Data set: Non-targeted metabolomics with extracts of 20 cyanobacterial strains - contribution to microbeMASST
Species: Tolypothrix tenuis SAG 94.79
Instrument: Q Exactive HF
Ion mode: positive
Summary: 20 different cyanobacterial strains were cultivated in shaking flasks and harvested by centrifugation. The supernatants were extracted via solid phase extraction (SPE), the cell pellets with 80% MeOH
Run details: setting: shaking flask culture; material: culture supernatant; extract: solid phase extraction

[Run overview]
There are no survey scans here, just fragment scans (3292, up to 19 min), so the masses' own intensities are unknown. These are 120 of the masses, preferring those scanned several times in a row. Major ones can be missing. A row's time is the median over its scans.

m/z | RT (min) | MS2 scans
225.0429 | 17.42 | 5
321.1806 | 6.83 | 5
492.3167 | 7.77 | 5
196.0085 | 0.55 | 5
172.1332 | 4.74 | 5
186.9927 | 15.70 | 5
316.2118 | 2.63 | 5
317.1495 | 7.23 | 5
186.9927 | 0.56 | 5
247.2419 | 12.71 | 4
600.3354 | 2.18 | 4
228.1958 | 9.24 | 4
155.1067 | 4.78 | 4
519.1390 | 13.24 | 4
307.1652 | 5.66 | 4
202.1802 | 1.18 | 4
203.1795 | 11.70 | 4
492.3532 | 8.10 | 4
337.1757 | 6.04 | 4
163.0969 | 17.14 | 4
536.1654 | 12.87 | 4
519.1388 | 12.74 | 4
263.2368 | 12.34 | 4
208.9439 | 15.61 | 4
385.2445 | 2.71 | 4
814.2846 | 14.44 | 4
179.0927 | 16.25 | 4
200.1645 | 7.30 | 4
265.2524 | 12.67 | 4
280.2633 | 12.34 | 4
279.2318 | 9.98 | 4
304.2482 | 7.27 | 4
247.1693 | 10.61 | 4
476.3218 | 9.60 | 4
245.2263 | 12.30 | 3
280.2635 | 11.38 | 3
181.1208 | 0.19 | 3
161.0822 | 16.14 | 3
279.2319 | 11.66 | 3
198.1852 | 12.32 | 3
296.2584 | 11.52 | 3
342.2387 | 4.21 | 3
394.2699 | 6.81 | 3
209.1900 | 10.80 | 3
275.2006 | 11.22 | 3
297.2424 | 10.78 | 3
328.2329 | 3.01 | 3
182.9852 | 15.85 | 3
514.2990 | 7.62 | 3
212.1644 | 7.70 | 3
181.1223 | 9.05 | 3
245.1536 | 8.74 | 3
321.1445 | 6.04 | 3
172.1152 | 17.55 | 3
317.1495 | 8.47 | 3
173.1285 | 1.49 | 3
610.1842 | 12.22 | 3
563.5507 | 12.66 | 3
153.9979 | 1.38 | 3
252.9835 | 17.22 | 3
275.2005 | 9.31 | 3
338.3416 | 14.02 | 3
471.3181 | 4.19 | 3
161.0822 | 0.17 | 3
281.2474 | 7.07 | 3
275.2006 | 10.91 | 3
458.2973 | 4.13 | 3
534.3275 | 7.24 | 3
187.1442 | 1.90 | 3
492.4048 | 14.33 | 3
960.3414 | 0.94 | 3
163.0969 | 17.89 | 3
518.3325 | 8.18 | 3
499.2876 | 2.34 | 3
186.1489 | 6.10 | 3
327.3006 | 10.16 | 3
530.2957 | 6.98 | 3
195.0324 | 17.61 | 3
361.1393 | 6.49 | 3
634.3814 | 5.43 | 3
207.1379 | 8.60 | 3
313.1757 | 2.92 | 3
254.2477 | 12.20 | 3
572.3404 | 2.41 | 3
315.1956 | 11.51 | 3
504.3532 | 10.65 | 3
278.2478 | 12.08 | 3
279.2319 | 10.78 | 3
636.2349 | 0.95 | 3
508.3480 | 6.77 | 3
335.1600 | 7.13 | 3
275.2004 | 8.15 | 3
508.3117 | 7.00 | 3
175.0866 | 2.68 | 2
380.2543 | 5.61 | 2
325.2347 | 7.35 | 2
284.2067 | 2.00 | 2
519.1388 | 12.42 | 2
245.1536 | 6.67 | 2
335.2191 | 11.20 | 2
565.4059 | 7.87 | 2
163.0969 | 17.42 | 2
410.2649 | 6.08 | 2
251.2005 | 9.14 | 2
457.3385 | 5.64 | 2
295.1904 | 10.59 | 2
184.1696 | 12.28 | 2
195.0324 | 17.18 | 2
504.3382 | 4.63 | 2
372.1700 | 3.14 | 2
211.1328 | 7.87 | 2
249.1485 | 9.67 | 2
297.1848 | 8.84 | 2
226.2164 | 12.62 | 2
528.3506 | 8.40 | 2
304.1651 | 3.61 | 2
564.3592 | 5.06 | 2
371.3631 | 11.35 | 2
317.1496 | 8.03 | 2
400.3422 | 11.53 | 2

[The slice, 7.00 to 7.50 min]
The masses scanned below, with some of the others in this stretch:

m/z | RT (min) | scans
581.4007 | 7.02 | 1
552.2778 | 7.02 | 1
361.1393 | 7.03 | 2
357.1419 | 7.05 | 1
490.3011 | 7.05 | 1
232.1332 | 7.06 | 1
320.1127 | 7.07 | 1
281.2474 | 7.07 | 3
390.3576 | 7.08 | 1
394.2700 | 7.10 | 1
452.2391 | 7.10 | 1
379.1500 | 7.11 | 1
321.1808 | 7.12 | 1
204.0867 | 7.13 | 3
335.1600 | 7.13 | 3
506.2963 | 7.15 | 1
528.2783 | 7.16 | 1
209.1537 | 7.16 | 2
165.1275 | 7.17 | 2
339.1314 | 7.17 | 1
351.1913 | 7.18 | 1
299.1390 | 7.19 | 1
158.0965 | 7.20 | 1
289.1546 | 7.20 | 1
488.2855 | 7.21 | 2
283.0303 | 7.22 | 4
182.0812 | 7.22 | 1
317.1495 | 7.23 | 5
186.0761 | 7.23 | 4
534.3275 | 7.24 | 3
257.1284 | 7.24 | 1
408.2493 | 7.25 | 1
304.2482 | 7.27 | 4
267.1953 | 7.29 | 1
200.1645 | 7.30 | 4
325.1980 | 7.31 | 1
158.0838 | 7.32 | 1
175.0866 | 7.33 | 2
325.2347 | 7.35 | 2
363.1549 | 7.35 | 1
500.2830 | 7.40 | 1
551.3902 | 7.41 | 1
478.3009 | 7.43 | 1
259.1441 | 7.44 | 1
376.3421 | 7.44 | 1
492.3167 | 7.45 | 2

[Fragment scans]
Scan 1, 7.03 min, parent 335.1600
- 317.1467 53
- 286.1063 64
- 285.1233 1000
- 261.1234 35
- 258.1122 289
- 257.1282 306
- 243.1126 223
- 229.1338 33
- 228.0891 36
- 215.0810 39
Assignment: The ion is C17H23N2O5+. (p = 0.90).
Annotated peaks: 285.1233 C16H17N2O3+ | 258.1122 C15H16NO3+ (loss of C2H7NO2) | 257.1282 C15H17N2O2+ (loss of C2H6O3) | 243.1126 C14H15N2O2+ (loss of C3H8O3)

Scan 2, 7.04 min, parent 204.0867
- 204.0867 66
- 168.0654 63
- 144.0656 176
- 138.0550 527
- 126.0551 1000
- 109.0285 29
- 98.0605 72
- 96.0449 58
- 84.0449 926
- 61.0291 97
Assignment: The ion is C8H14NO5+. (p = 1.00). Likely class: Organooxygen compounds.
Annotated peaks: 204.0867 C8H14NO5+ precursor | 168.0654 C8H10NO3+ (loss of 2 H2O) | 144.0656 C6H10NO3+ (loss of C2H4O2) | 138.0550 C7H8NO2+ | 126.0551 C6H8NO2+ (loss of C2H6O3) | 98.0605 C5H8NO+ | 96.0449 C5H6NO+ | 84.0449 C4H6NO+ | 61.0291 C2H5O2+

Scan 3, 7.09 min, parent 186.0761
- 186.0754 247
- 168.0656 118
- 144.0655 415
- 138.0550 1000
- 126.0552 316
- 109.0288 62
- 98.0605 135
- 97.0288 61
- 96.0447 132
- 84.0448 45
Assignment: The ion is C8H12NO4+. (p = 1.00). Likely class: Organooxygen compounds.
Annotated peaks: 186.0754 C8H12NO4+ precursor | 168.0656 C8H10NO3+ (loss of H2O) | 144.0655 C6H10NO3+ (loss of C2H2O) | 138.0550 C7H8NO2+ (loss of CH4O2) | 126.0552 C6H8NO2+ (loss of C2H4O2) | 109.0288 C6H5O2+ (loss of C2H7NO2) | 98.0605 C5H8NO+ (loss of C3H4O3) | 97.0288 C5H5O2+ (loss of C3H7NO2) | 96.0447 C5H6NO+ (loss of C3H6O3) | 84.0448 C4H6NO+

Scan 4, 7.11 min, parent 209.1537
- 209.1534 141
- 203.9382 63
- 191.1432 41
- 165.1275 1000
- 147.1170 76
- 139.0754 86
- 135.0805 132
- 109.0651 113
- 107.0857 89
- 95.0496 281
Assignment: The ion is C13H21O2+. (p = 0.99).
Annotated peaks: 209.1534 C13H21O2+ precursor | 191.1432 C13H19O+ (loss of H2O) | 165.1275 C11H17O+ (loss of C2H4O) | 147.1170 C11H15+ (loss of C2H6O2) | 139.0754 C8H11O2+ (loss of C5H10) | 135.0805 C9H11O+ (loss of C4H10O) | 109.0651 C7H9O+ | 107.0857 C8H11+ | 95.0496 C6H7O+

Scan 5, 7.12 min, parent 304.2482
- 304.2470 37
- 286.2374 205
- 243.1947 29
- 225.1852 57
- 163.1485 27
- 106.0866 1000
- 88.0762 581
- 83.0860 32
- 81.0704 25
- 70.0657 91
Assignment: Level 3: related to the [M+H]+ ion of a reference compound, O=C(CCCCCCCCCO)N(CCO)CCO, with +C2H4 (+28.0313 Da). (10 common, 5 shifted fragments) Formula C16H33NO4, [M+H]+. Probably C2H4 more (chain two carbons longer, or two methyls); the site is not known.
Annotated peaks: 304.2470 C16H34NO4+ precursor | 286.2374 C16H32NO3+ (loss of H2O) | 163.1485 C12H19+ | 106.0866 C4H12NO2+ | 88.0762 C4H10NO+ | 83.0860 C6H11+ | 81.0704 C6H9+ | 70.0657 C4H8N+

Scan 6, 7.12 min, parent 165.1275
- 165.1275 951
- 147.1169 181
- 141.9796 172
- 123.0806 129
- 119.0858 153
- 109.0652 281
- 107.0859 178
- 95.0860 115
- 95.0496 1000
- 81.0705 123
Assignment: The ion is C11H17O+. (p = 1.00).
Annotated peaks: 165.1275 C11H17O+ precursor | 147.1169 C11H15+ (loss of H2O) | 123.0806 C8H11O+ (loss of C3H6) | 119.0858 C9H11+ (loss of C2H6O) | 109.0652 C7H9O+ (loss of C4H8) | 107.0859 C8H11+ (loss of C3H6O) | 95.0860 C7H11+ (loss of C4H6O) | 95.0496 C6H7O+ (loss of C5H10) | 81.0705 C6H9+ (loss of C5H8O)

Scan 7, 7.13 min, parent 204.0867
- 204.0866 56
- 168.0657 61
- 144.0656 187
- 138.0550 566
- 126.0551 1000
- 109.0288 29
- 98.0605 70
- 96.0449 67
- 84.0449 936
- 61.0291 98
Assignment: The ion is C8H14NO5+. (p = 1.00). Likely class: Organooxygen compounds.
Annotated peaks: 204.0866 C8H14NO5+ precursor | 168.0657 C8H10NO3+ (loss of 2 H2O) | 144.0656 C6H10NO3+ (loss of C2H4O2) | 138.0550 C7H8NO2+ | 126.0551 C6H8NO2+ (loss of C2H6O3) | 98.0605 C5H8NO+ | 96.0449 C5H6NO+ | 84.0449 C4H6NO+ | 61.0291 C2H5O2+

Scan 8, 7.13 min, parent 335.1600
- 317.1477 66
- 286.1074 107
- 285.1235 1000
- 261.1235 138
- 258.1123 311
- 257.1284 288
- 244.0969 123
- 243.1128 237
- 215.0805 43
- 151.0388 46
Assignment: The ion is C17H23N2O5+. (p = 0.90).
Annotated peaks: 286.1074 C16H16NO4+ | 285.1235 C16H17N2O3+ | 261.1235 C14H17N2O3+ (loss of C3H6O2) | 258.1123 C15H16NO3+ (loss of C2H7NO2) | 257.1284 C15H17N2O2+ (loss of C2H6O3) | 244.0969 C14H14NO3+ (loss of C3H9NO2) | 243.1128 C14H15N2O2+ (loss of C3H8O3) | 151.0388 C8H7O3+

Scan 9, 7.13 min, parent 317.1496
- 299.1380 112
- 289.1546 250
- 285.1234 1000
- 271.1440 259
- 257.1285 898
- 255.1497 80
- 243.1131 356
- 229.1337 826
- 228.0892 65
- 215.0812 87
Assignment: The ion is C17H21N2O4+. (p = 0.99).
Annotated peaks: 289.1546 C16H21N2O3+ (loss of CO) | 285.1234 C16H17N2O3+ (loss of CH4O) | 271.1440 C16H19N2O2+ (loss of CH2O2) | 257.1285 C15H17N2O2+ (loss of C2H4O2) | 255.1497 C16H19N2O+ (loss of CH2O3) | 243.1131 C14H15N2O2+ (loss of C3H6O2) | 229.1337 C14H17N2O+ (loss of C3H4O3) | 215.0812 C12H11N2O2+

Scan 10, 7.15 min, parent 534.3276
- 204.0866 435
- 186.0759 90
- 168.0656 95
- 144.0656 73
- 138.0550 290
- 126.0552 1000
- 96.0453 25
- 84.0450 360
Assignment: The ion is C26H48NO10+. (p = 0.99). Likely class: Organooxygen compounds.
Annotated peaks: 204.0866 C8H14NO5+ | 186.0759 C8H12NO4+ | 168.0656 C8H10NO3+ | 144.0656 C6H10NO3+ | 138.0550 C7H8NO2+ | 126.0552 C6H8NO2+ | 84.0450 C4H6NO+

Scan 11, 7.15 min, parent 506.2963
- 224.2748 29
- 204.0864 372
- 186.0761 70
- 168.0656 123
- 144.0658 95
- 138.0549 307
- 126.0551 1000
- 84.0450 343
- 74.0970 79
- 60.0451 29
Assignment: Ion formula probably C24H44NO10+. This ion alone may not settle the call. (p = 0.78).
Annotated peaks: 204.0864 C8H14NO5+ | 186.0761 C8H12NO4+ | 168.0656 C8H10NO3+ | 144.0658 C6H10NO3+ | 138.0549 C7H8NO2+ | 126.0551 C6H8NO2+ | 84.0450 C4H6NO+ | 74.0970 C4H12N+

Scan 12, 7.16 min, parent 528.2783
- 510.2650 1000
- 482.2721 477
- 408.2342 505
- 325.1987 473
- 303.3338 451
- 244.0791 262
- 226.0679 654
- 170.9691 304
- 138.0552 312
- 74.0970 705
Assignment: Neutral losses: C8H13NO5 to 325.1987. By mass alone: 138.0552 C7H8NO2+, 74.0970 C4H12N+.

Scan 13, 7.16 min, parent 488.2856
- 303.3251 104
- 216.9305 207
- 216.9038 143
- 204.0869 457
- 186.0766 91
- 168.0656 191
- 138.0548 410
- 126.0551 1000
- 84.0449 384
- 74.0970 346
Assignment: Ion formula probably C24H42NO9+. (p = 0.81).
Annotated peaks: 204.0869 C8H14NO5+ | 186.0766 C8H12NO4+ | 168.0656 C8H10NO3+ | 138.0548 C7H8NO2+ | 126.0551 C6H8NO2+ | 84.0449 C4H6NO+ | 74.0970 C4H12N+

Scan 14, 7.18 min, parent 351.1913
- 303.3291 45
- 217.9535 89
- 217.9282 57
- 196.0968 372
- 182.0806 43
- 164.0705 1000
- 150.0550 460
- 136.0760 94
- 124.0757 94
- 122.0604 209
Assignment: Ion formula probably C18H27N2O5+. (p = 0.75).
Annotated peaks: 196.0968 C10H14NO3+ | 182.0806 C9H12NO3+ | 164.0705 C9H10NO2+ | 150.0550 C8H8NO2+ | 136.0760 C8H10NO+ | 124.0757 C7H10NO+ | 122.0604 C7H8NO+

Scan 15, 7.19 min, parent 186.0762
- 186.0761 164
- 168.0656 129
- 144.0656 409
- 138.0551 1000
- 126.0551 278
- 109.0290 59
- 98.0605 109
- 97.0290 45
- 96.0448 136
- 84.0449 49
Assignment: The ion is C8H12NO4+. (p = 1.00). Likely class: Organooxygen compounds.
Annotated peaks: 186.0761 C8H12NO4+ precursor | 168.0656 C8H10NO3+ (loss of H2O) | 144.0656 C6H10NO3+ (loss of C2H2O) | 138.0551 C7H8NO2+ (loss of CH4O2) | 126.0551 C6H8NO2+ (loss of C2H4O2) | 109.0290 C6H5O2+ (loss of C2H7NO2) | 98.0605 C5H8NO+ (loss of C3H4O3) | 97.0290 C5H5O2+ (loss of C3H7NO2) | 96.0448 C5H6NO+ (loss of C3H6O3) | 84.0449 C4H6NO+

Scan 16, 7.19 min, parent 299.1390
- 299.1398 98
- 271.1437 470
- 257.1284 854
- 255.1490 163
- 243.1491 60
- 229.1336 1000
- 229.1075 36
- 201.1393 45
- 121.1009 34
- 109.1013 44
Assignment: The ion is C17H19N2O3+. (p = 0.98).
Annotated peaks: 299.1398 C17H19N2O3+ precursor | 271.1437 C16H19N2O2+ (loss of CO) | 257.1284 C15H17N2O2+ (loss of C2H2O) | 255.1490 C16H19N2O+ (loss of CO2) | 243.1491 C15H19N2O+ (loss of C2O2) | 229.1336 C14H17N2O+ (loss of C3H2O2) | 201.1393 C13H17N2+ (loss of C4H2O3) | 109.1013 C8H13+

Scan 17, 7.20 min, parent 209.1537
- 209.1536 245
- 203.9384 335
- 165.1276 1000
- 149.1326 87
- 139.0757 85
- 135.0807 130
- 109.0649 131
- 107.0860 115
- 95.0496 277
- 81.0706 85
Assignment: The ion is C13H21O2+. (p = 0.99).
Annotated peaks: 209.1536 C13H21O2+ precursor | 165.1276 C11H17O+ (loss of C2H4O) | 149.1326 C11H17+ (loss of C2H4O2) | 139.0757 C8H11O2+ (loss of C5H10) | 135.0807 C9H11O+ (loss of C4H10O) | 109.0649 C7H9O+ | 107.0860 C8H11+ | 95.0496 C6H7O+ | 81.0706 C6H9+

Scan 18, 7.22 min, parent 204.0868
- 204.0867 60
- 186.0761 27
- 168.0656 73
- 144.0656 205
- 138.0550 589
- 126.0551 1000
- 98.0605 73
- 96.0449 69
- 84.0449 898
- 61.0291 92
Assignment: The ion is C8H14NO5+. (p = 1.00). Likely class: Organooxygen compounds.
Annotated peaks: 204.0867 C8H14NO5+ precursor | 168.0656 C8H10NO3+ (loss of 2 H2O) | 144.0656 C6H10NO3+ (loss of C2H4O2) | 138.0550 C7H8NO2+ | 126.0551 C6H8NO2+ (loss of C2H6O3) | 98.0605 C5H8NO+ | 96.0449 C5H6NO+ | 84.0449 C4H6NO+ | 61.0291 C2H5O2+

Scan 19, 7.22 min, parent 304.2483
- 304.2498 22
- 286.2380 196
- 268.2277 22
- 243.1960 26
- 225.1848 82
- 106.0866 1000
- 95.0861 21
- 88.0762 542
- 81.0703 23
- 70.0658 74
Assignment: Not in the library, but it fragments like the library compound (O=C(CCCCCCCCCO)N(CCO)CCO) offset by +28.0313 = +C2H4. (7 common, 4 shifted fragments) Ion C16H34NO4+, neutral C16H33NO4. Likely change: C2H4 more (chain two carbons longer, or two methyls). The link is tentative.
Annotated peaks: 304.2498 C16H34NO4+ precursor | 286.2380 C16H32NO3+ (loss of H2O) | 268.2277 C16H30NO2+ (loss of 2 H2O) | 243.1960 C14H27O3+ (loss of C2H7NO) | 106.0866 C4H12NO2+ | 95.0861 C7H11+ | 88.0762 C4H10NO+ | 81.0703 C6H9+ | 70.0658 C4H8N+

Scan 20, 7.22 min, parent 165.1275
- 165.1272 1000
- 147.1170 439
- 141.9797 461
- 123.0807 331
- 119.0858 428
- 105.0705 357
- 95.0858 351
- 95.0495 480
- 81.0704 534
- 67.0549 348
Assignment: The ion is C11H17O+. (p = 1.00). Likely class: Organooxygen compounds.
Annotated peaks: 165.1272 C11H17O+ precursor | 147.1170 C11H15+ (loss of H2O) | 123.0807 C8H11O+ (loss of C3H6) | 119.0858 C9H11+ (loss of C2H6O) | 105.0705 C8H9+ (loss of C3H8O) | 95.0858 C7H11+ (loss of C4H6O) | 95.0495 C6H7O+ (loss of C5H10) | 81.0704 C6H9+ (loss of C5H8O) | 67.0549 C5H7+ (loss of C6H10O)

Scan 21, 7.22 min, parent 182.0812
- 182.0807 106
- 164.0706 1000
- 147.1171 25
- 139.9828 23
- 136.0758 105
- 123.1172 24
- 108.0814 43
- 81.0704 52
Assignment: Ion C9H12NO3+, likely [M+H]+ of C9H11NO3; structure open. (p = 0.96).
Annotated peaks: 182.0807 C9H12NO3+ precursor | 164.0706 C9H10NO2+ (loss of H2O) | 136.0758 C8H10NO+ (loss of CH2O2) | 108.0814 C7H10N+ (loss of C2H2O3) | 81.0704 C6H9+

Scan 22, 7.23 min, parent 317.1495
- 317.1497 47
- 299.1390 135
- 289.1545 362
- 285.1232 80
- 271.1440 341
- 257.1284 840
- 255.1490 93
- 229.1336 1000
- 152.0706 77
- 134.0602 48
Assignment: Ion C17H21N2O4+, likely [M+H]+ of C17H20N2O4; structure open. (p = 0.86). Likely class: Tetrapyrroles and derivatives.
Candidates for C17H20N2O4 [M+H]+, with the chance of each: CCC1=C(C)C(=O)NC1=Cc1[nH]c(C=O)c(CCC(=O)O)c1C (in silico) 0.11 | CCC1=C(C)C(=Cc2[nH]c(C=O)c(CCC(=O)O)c2C)NC1=O (in silico) 0.05 | other 0.84
Annotated peaks: 317.1497 C17H21N2O4+ precursor | 299.1390 C17H19N2O3+ (loss of H2O) | 289.1545 C16H21N2O3+ (loss of CO) | 285.1232 C16H17N2O3+ (loss of CH4O) | 271.1440 C16H19N2O2+ (loss of CH2O2) | 257.1284 C15H17N2O2+ (loss of C2H4O2) | 255.1490 C16H19N2O+ (loss of CH2O3) | 229.1336 C14H17N2O+ (loss of C3H4O3) | 152.0706 C8H10NO2+ | 134.0602 C8H8NO+

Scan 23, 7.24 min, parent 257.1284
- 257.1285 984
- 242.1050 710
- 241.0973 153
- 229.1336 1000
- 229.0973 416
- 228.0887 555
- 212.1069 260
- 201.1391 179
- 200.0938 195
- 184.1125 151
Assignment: The ion is C15H17N2O2+. (p = 1.00).
Annotated peaks: 257.1285 C15H17N2O2+ precursor | 242.1050 C14H14N2O2+• | 241.0973 C14H13N2O2+ (loss of CH4) | 229.1336 C14H17N2O+ (loss of CO) | 229.0973 C13H13N2O2+ (loss of C2H4) | 212.1069 C14H14NO+ (loss of CH3NO) | 201.1391 C13H17N2+ (loss of C2O2) | 184.1125 C13H14N+ (loss of C2H3NO2)

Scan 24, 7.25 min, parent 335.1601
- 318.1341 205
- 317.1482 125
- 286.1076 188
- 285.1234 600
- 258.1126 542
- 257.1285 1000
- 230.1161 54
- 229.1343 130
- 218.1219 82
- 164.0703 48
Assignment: The ion is C17H23N2O5+. (p = 0.90).
Annotated peaks: 318.1341 C17H20NO5+ (loss of NH3) | 286.1076 C16H16NO4+ | 285.1234 C16H17N2O3+ | 258.1126 C15H16NO3+ (loss of C2H7NO2) | 257.1285 C15H17N2O2+ (loss of C2H6O3) | 229.1343 C14H17N2O+ | 164.0703 C9H10NO2+

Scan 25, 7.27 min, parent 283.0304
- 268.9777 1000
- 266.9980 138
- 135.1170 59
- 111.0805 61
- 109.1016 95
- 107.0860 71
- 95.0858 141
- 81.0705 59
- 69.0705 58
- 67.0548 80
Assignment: By mass alone: 81.0705 C6H9+, 69.0705 C5H9+, 67.0548 C5H7+.

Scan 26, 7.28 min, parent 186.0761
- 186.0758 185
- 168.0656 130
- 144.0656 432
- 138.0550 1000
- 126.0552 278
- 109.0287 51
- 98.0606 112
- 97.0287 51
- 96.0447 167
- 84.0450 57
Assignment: The ion is C8H12NO4+. (p = 1.00). Likely class: Organooxygen compounds.
Annotated peaks: 186.0758 C8H12NO4+ precursor | 168.0656 C8H10NO3+ (loss of H2O) | 144.0656 C6H10NO3+ (loss of C2H2O) | 138.0550 C7H8NO2+ (loss of CH4O2) | 126.0552 C6H8NO2+ (loss of C2H4O2) | 109.0287 C6H5O2+ (loss of C2H7NO2) | 98.0606 C5H8NO+ (loss of C3H4O3) | 97.0287 C5H5O2+ (loss of C3H7NO2) | 96.0447 C5H6NO+ (loss of C3H6O3) | 84.0450 C4H6NO+

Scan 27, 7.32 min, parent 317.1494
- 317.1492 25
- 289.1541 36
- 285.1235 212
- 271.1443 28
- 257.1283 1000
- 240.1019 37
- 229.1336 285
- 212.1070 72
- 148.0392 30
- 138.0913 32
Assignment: Ion C17H21N2O4+, likely [M+H]+ of C17H20N2O4; structure open. (p = 0.80).
Annotated peaks: 317.1492 C17H21N2O4+ precursor | 285.1235 C16H17N2O3+ (loss of CH4O) | 257.1283 C15H17N2O2+ (loss of C2H4O2) | 229.1336 C14H17N2O+ (loss of C3H4O3) | 212.1070 C14H14NO+

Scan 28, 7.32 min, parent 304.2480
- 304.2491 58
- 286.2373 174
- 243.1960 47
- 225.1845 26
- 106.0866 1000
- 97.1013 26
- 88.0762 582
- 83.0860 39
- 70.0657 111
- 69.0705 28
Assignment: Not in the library, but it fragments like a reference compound (O=C(CCCCCCCCCO)N(CCO)CCO) offset by +28.0313 = +C2H4. (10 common, 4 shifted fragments) So [M+H]+ of C16H33NO4. Probably C2H4 more (chain two carbons longer, or two methyls); the site is not known.
Annotated peaks: 304.2491 C16H34NO4+ precursor | 243.1960 C14H27O3+ (loss of C2H7NO) | 106.0866 C4H12NO2+ | 97.1013 C7H13+ | 88.0762 C4H10NO+ | 83.0860 C6H11+ | 70.0657 C4H8N+ | 69.0705 C5H9+

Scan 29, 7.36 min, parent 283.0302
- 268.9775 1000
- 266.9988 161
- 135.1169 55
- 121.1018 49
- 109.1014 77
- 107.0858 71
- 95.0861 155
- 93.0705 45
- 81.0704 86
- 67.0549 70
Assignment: By mass alone: 81.0704 C6H9+.

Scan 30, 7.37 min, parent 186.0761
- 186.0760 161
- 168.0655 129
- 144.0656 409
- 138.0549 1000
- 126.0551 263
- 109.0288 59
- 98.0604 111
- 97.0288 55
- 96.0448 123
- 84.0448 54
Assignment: The ion is C8H12NO4+. (p = 1.00). Likely class: Organooxygen compounds.
Annotated peaks: 186.0760 C8H12NO4+ precursor | 168.0655 C8H10NO3+ (loss of H2O) | 144.0656 C6H10NO3+ (loss of C2H2O) | 138.0549 C7H8NO2+ (loss of CH4O2) | 126.0551 C6H8NO2+ (loss of C2H4O2) | 109.0288 C6H5O2+ (loss of C2H7NO2) | 98.0604 C5H8NO+ (loss of C3H4O3) | 97.0288 C5H5O2+ (loss of C3H7NO2) | 96.0448 C5H6NO+ (loss of C3H6O3) | 84.0448 C4H6NO+

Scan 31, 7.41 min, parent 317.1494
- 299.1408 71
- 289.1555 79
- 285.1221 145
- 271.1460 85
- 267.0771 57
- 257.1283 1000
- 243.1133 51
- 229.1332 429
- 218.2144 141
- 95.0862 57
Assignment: Ion C17H21N2O4+, likely [M+H]+ of C17H20N2O4; structure open. A better scan would help confirm this. (p = 0.78).
Annotated peaks: 289.1555 C16H21N2O3+ (loss of CO) | 257.1283 C15H17N2O2+ (loss of C2H4O2) | 243.1133 C14H15N2O2+ (loss of C3H6O2) | 229.1332 C14H17N2O+ (loss of C3H4O3) | 95.0862 C7H11+

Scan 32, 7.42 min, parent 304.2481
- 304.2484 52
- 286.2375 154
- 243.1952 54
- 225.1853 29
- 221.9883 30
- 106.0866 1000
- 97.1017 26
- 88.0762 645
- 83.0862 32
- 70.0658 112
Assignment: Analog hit: a known compound | O=C(CCCCCCCCCO)N(CCO)CCO | [M+H]+ | delta +28.0313 | +C2H4. 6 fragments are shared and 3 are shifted. Ion C16H34NO4+, neutral C16H33NO4. Most simply C2H4 more (chain two carbons longer, or two methyls), position undetermined. The scaffold is a hypothesis.
Annotated peaks: 304.2484 C16H34NO4+ precursor | 286.2375 C16H32NO3+ (loss of H2O) | 243.1952 C14H27O3+ (loss of C2H7NO) | 106.0866 C4H12NO2+ | 97.1017 C7H13+ | 88.0762 C4H10NO+ | 83.0862 C6H11+ | 70.0658 C4H8N+

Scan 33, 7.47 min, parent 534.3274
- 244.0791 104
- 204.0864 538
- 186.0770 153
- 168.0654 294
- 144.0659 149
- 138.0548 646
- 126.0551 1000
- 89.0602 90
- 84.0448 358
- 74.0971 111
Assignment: The ion is C26H48NO10+. (p = 0.99). Likely class: Organooxygen compounds.
Annotated peaks: 204.0864 C8H14NO5+ | 186.0770 C8H12NO4+ | 168.0654 C8H10NO3+ | 144.0659 C6H10NO3+ | 138.0548 C7H8NO2+ | 126.0551 C6H8NO2+ | 89.0602 C4H9O2+ | 84.0448 C4H6NO+ | 74.0971 C4H12N+

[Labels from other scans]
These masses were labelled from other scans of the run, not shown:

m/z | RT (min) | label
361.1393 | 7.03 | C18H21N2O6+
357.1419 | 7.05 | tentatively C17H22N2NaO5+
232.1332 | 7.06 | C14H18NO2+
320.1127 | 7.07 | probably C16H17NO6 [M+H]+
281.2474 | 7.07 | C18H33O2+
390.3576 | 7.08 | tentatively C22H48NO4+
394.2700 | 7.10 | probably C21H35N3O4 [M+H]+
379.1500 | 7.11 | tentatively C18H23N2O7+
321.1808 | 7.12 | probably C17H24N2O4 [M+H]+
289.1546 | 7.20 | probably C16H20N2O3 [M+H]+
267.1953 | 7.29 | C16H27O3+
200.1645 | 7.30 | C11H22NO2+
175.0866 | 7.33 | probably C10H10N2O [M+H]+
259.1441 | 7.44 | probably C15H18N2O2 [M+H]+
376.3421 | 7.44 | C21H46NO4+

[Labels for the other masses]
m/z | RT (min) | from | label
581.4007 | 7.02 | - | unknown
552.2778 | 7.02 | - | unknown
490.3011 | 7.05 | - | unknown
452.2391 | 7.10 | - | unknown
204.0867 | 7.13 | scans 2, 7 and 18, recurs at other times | C8H14NO5+ (perhaps background, or a peak's tail)
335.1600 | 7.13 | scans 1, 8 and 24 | C17H23N2O5+
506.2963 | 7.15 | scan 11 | tentatively C24H44NO10+
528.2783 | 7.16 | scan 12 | unknown
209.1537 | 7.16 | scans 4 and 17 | C13H21O2+
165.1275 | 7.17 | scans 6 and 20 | C11H17O+
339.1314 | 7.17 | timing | probably [M+Na]+ of the molecule that gives 317.1495 (C17H20N2O4)
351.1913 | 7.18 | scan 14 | tentatively C18H27N2O5+
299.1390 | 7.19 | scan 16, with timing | probably [M+H-H2O]+ of the molecule that gives 317.1495 (C17H20N2O4)
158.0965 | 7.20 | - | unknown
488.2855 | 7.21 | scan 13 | tentatively C24H42NO9+
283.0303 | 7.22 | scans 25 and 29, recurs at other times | unknown (perhaps background, or a peak's tail)
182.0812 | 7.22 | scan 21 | probably C9H11NO3 [M+H]+
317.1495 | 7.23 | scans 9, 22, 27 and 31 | probably C17H20N2O4 [M+H]+
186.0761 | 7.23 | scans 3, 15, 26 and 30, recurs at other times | C8H12NO4+ (perhaps background, or a peak's tail)
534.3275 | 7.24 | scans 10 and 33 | C26H48NO10+
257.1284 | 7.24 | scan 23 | C15H17N2O2+
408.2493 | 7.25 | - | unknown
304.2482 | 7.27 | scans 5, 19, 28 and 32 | probably C16H33NO4 [M+H]+
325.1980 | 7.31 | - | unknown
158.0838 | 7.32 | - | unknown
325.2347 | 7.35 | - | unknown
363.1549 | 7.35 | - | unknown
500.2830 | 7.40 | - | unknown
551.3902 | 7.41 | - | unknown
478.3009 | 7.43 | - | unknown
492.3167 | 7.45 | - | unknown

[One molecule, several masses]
- At 7.23 min, 3 masses probably come from one molecule, C17H20N2O4: 317.1495 [M+H]+, 339.1314 [M+Na]+ and 299.1390 [M+H-H2O]+.